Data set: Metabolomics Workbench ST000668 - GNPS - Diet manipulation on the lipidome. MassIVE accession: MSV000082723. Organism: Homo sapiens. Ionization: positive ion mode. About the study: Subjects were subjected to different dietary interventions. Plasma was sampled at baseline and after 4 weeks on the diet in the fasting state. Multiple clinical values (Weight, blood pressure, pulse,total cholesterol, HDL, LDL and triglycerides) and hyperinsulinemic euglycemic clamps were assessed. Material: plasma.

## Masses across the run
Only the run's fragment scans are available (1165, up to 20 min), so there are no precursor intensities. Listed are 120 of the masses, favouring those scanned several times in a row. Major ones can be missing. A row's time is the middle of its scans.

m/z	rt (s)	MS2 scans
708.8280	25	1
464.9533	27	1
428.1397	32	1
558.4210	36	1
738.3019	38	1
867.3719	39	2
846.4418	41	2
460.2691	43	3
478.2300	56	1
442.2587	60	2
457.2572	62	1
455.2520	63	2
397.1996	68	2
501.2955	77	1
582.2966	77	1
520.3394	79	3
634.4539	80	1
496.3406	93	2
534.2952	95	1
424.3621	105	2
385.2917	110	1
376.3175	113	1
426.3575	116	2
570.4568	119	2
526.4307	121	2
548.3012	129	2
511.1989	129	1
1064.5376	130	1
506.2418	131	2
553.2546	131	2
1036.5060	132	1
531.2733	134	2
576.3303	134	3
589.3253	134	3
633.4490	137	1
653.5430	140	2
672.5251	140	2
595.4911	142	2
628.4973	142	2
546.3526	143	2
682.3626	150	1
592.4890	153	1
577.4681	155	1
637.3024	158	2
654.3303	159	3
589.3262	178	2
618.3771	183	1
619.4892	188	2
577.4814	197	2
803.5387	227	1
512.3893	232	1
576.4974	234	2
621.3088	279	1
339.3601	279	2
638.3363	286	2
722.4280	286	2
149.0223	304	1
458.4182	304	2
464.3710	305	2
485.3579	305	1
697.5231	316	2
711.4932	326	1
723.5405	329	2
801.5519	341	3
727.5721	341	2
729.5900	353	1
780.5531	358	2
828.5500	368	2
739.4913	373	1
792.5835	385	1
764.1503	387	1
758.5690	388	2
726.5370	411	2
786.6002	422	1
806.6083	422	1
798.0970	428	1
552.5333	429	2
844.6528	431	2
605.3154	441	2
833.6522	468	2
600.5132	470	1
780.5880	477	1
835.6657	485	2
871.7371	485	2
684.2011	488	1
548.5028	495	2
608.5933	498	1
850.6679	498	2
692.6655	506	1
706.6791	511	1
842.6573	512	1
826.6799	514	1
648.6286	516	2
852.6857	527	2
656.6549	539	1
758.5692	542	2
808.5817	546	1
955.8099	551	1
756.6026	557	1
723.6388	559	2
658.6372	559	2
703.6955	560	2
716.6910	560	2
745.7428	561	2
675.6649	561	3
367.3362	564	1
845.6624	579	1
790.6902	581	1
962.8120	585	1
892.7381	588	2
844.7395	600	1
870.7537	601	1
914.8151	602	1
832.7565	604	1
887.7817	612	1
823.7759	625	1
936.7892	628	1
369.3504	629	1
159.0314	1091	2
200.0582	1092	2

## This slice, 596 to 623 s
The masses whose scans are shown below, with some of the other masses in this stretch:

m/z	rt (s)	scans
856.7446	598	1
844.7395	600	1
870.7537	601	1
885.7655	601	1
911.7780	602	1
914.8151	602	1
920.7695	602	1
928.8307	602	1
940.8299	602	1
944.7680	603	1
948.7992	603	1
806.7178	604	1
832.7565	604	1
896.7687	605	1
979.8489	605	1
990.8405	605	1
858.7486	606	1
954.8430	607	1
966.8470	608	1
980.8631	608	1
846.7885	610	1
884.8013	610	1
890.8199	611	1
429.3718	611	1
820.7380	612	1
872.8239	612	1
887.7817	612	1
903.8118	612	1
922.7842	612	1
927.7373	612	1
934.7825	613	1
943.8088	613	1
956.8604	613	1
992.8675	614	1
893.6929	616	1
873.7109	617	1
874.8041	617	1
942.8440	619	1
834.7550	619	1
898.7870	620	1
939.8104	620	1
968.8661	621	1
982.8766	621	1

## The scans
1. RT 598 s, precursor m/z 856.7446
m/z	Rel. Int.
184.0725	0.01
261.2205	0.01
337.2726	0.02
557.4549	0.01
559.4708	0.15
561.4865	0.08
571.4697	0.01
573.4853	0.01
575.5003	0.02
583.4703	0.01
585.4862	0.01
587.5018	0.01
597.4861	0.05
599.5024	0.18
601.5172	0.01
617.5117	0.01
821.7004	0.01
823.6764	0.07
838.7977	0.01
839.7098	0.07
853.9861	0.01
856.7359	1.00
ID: Likely formula C54H94O6 ([M+NH4]+, ion C54H98NO6+). Confidence 0.98. Class: Glycerolipids.
Peak assignments:
337.2726 = C21H37O3+
557.4549 = C36H61O4+
559.4708 = C36H63O4+
561.4865 = C36H65O4+
571.4697 = C37H63O4+
575.5003 = C37H67O4+
585.4862 = C38H65O4+
597.4861 = C39H65O4+
599.5024 = C39H67O4+
601.5172 = C39H69O4+
821.7004 = C54H93O5+ (loss of H2O + NH3)
839.7098 = C54H95O6+ (loss of NH3)
856.7359 = precursor

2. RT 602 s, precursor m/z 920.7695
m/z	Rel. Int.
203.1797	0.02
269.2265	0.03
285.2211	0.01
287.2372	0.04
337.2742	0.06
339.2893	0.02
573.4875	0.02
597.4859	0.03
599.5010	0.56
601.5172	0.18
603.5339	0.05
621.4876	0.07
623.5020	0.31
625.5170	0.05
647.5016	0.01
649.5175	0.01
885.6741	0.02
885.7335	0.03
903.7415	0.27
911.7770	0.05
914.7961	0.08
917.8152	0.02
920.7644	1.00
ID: Lipid: TG 56:8 (C59H98O6, [M+NH4]+).
Peak assignments:
269.2265 = C20H29+
287.2372 = C20H31O+
337.2742 = C21H37O3+
573.4875 = C37H65O4+
597.4859 = C39H65O4+
599.5010 = C39H67O4+
601.5172 = C39H69O4+
603.5339 = C39H71O4+
621.4876 = C41H65O4+
623.5020 = C41H67O4+
625.5170 = C41H69O4+
885.7335 = C59H97O5+ (loss of H2O + NH3)
903.7415 = C59H99O6+ (loss of NH3)
920.7644 = precursor

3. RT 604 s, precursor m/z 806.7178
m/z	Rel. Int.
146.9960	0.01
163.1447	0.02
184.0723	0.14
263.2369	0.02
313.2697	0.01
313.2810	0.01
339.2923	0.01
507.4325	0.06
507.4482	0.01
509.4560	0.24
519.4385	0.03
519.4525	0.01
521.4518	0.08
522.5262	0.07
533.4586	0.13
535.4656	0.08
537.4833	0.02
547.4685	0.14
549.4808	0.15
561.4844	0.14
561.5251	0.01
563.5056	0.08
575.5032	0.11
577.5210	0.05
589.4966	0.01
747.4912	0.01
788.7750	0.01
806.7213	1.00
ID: Precursor ion composition C50H96NO6+; no structure assigned.
Peak assignments:
263.2369 = C18H31O+
509.4560 = C32H61O4+
519.4385 = C33H59O4+
522.5262 = C34H68NO2+
533.4586 = C34H61O4+
547.4685 = C35H63O4+
561.4844 = C36H65O4+
561.5251 = C37H69O3+
563.5056 = C36H67O4+
575.5032 = C37H67O4+
577.5210 = C37H69O4+
806.7213 = precursor

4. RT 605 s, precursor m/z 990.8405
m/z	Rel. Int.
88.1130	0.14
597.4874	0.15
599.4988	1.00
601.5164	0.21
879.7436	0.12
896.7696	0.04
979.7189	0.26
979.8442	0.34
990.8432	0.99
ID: Tentative composition C64H112NO6+.
Peak assignments:
597.4874 = C39H65O4+
599.4988 = C39H67O4+
601.5164 = C39H69O4+
879.7436 = C57H99O6+ (loss of C7H13N)
896.7696 = C57H102NO6+ (loss of C7H10)
990.8432 = precursor

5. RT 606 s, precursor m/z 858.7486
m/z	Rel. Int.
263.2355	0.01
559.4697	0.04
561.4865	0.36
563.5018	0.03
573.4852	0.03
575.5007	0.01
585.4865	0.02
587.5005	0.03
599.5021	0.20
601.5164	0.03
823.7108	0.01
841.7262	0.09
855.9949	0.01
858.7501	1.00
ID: [M+NH4]+ of TG 51:4, C54H96O6 (rule-based lipid annotation).
Peak assignments:
559.4697 = C36H63O4+
561.4865 = C36H65O4+
563.5018 = C36H67O4+
573.4852 = C37H65O4+
585.4865 = C38H65O4+
587.5005 = C38H67O4+
599.5021 = C39H67O4+
601.5164 = C39H69O4+
841.7262 = C54H97O6+ (loss of NH3)
858.7501 = precursor

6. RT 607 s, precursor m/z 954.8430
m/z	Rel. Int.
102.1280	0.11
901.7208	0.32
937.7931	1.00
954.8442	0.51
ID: Tentative composition C61H112NO6+. A better scan would help confirm this. Some main peaks are unassigned, so the spectrum may be mixed.

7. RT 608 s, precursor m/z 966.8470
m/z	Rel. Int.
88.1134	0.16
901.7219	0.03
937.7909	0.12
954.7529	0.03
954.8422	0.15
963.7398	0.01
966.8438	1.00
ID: Tentative composition C62H112NO6+. A better scan would help confirm this.

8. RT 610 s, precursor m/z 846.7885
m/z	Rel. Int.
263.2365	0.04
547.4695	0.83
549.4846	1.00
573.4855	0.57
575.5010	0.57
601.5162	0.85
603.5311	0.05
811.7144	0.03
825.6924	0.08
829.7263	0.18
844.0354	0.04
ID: Tentative composition C54H104NO5+.
Peak assignments:
547.4695 = C35H63O4+
549.4846 = C35H65O4+
575.5010 = C37H67O4+
603.5311 = C39H71O4+

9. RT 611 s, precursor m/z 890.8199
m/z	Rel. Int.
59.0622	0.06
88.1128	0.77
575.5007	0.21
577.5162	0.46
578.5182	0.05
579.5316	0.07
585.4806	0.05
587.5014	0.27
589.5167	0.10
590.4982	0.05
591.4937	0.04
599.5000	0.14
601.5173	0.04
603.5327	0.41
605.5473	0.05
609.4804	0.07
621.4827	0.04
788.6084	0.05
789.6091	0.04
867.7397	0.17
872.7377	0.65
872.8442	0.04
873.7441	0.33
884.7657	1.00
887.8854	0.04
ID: Tentative composition C56H108NO6+. A better scan would help confirm this.

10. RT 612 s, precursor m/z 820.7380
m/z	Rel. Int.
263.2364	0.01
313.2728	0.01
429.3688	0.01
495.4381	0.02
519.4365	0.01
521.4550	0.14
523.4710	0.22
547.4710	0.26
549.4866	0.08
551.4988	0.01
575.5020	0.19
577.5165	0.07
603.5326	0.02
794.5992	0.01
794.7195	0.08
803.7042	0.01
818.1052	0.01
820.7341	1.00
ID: Ion formula C51H98NO6+; adduct and structure open. Confidence 1.00. Class: Glycerolipids.
Peak assignments:
495.4381 = C31H59O4+
521.4550 = C33H61O4+
523.4710 = C33H63O4+
547.4710 = C35H63O4+
549.4866 = C35H65O4+
575.5020 = C37H67O4+
577.5165 = C37H69O4+
603.5326 = C39H71O4+
794.7195 = C49H96NO6+ (loss of C2H2)
820.7341 = precursor

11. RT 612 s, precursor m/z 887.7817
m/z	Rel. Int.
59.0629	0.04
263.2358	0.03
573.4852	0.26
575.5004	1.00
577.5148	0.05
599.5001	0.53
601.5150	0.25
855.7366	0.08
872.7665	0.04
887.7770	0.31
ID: Ion formula C55H103N2O6+; adduct and structure open. This ion alone may not settle the call. Confidence 0.92.

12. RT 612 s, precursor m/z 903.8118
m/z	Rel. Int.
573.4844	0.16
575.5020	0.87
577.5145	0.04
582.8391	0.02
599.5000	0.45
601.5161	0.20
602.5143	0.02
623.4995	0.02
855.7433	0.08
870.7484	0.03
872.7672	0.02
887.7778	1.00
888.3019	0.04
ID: Tentative composition C61H107O4+. Confidence 0.51.
Peak assignments:
573.4844 = C37H65O4+
575.5020 = C37H67O4+
577.5145 = C37H69O4+
599.5000 = C39H67O4+
601.5161 = C39H69O4+

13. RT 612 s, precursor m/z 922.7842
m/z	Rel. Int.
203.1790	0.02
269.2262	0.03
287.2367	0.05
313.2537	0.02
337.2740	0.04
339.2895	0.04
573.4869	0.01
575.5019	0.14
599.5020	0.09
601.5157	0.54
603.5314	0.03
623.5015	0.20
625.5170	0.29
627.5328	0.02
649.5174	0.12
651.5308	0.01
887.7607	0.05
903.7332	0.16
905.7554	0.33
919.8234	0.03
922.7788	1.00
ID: triacylglycerol; TG 56:7; C59H100O6; [M+NH4]+. Only the total of carbons and double bonds is known.
Peak assignments:
203.1790 = C15H23+
269.2262 = C20H29+
287.2367 = C20H31O+
313.2537 = C22H33O+
337.2740 = C21H37O3+
339.2895 = C21H39O3+
575.5019 = C37H67O4+
599.5020 = C39H67O4+
601.5157 = C39H69O4+
603.5314 = C39H71O4+
623.5015 = C41H67O4+
625.5170 = C41H69O4+
649.5174 = C43H69O4+
905.7554 = C59H101O6+ (loss of NH3)
922.7788 = precursor

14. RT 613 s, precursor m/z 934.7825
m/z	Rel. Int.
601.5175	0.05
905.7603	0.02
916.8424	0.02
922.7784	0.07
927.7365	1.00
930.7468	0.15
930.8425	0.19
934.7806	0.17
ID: Tentative composition C60H104NO6+. Some main peaks are unassigned, so the spectrum may be mixed.

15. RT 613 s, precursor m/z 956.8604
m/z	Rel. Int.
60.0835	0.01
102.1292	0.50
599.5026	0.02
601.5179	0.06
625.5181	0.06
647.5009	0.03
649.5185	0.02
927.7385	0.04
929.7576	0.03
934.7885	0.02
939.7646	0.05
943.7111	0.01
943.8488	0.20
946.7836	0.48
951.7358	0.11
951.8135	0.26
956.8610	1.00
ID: Tentative composition C61H114NO6+.

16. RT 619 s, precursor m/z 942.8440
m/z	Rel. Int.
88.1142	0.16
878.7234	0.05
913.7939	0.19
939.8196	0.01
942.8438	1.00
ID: Tentative composition C60H112NO6+. A better scan would help confirm this.

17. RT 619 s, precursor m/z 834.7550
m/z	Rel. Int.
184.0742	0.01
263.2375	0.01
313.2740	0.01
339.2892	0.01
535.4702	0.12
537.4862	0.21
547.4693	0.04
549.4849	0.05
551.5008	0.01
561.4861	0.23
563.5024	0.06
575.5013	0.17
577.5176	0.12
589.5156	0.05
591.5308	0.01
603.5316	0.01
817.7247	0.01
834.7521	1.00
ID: [M+NH4]+ of TG 49:2, C52H96O6 (rule-based lipid annotation).
Peak assignments:
313.2740 = C19H37O3+
535.4702 = C34H63O4+
537.4862 = C34H65O4+
547.4693 = C35H63O4+
549.4849 = C35H65O4+
561.4861 = C36H65O4+
563.5024 = C36H67O4+
575.5013 = C37H67O4+
577.5176 = C37H69O4+
589.5156 = C38H69O4+
591.5308 = C38H71O4+
817.7247 = C52H97O6+ (loss of NH3)
834.7521 = precursor

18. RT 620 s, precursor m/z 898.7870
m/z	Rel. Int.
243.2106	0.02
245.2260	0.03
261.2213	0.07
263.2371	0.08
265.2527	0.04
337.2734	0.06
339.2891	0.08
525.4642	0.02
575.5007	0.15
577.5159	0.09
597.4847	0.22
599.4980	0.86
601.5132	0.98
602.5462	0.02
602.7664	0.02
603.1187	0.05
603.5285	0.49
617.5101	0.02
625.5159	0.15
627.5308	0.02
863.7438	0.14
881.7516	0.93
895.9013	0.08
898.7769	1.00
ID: Ion formula C57H104NO6+; adduct and structure open.

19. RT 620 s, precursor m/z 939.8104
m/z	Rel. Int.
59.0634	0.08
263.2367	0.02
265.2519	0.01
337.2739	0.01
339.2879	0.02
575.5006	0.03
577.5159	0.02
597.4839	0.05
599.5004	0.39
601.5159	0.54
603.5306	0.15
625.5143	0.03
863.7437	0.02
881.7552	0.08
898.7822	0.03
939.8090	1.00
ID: Ion formula C59H107N2O6+; adduct and structure open. This ion alone may not settle the call. Confidence 0.95.
Peak assignments:
881.7552 = C57H101O6+ (loss of C2H6N2)
898.7822 = C57H104NO6+ (loss of C2H3N)
939.8090 = precursor

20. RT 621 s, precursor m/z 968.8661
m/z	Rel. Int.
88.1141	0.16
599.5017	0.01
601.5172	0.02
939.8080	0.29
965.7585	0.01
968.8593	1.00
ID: Tentative composition C62H114NO6+. A better scan would help confirm this.

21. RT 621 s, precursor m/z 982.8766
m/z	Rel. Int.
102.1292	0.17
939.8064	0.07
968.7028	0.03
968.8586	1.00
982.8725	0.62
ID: Tentative composition C63H116NO6+. Confidence 0.73.
Peak assignments:
968.8586 = C62H114NO6+ (loss of CH2)
982.8725 = precursor

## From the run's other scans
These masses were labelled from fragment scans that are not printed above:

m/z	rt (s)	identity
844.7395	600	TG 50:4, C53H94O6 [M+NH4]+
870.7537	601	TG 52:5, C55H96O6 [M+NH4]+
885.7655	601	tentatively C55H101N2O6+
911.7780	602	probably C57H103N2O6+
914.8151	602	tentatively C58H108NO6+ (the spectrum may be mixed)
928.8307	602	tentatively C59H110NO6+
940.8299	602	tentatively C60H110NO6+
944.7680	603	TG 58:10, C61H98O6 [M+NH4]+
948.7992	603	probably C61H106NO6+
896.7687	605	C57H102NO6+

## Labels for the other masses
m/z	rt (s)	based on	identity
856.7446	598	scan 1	probably C54H94O6 [M+NH4]+
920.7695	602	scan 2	TG 56:8, C59H98O6 [M+NH4]+
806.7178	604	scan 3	C50H96NO6+
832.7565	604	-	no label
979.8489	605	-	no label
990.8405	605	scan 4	tentatively C64H112NO6+
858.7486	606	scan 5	TG 51:4, C54H96O6 [M+NH4]+
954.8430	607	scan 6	tentatively C61H112NO6+ (the spectrum may be mixed)
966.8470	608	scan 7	tentatively C62H112NO6+
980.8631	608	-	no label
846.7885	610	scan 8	tentatively C54H104NO5+
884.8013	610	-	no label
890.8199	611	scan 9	tentatively C56H108NO6+
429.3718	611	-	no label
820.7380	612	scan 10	C51H98NO6+
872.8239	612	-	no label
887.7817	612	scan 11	probably C55H103N2O6+
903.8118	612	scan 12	tentatively C61H107O4+
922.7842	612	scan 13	TG 56:7, C59H100O6 [M+NH4]+
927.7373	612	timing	probably [M+Na]+ of the molecule that gives 922.7842 (TG 56:7)
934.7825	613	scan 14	tentatively C60H104NO6+ (the spectrum may be mixed)
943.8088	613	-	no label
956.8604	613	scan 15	tentatively C61H114NO6+
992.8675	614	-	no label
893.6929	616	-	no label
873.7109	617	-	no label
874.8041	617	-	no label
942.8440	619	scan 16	tentatively C60H112NO6+
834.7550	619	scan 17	TG 49:2, C52H96O6 [M+NH4]+
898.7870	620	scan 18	probably C57H104NO6+
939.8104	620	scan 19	probably C59H107N2O6+
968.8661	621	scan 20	tentatively C62H114NO6+
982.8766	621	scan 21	tentatively C63H116NO6+

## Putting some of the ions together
- At 612 s, 2 masses probably come from one molecule, TG 56:7 (C59H100O6): 922.7842 [M+NH4]+ and 927.7373 [M+Na]+.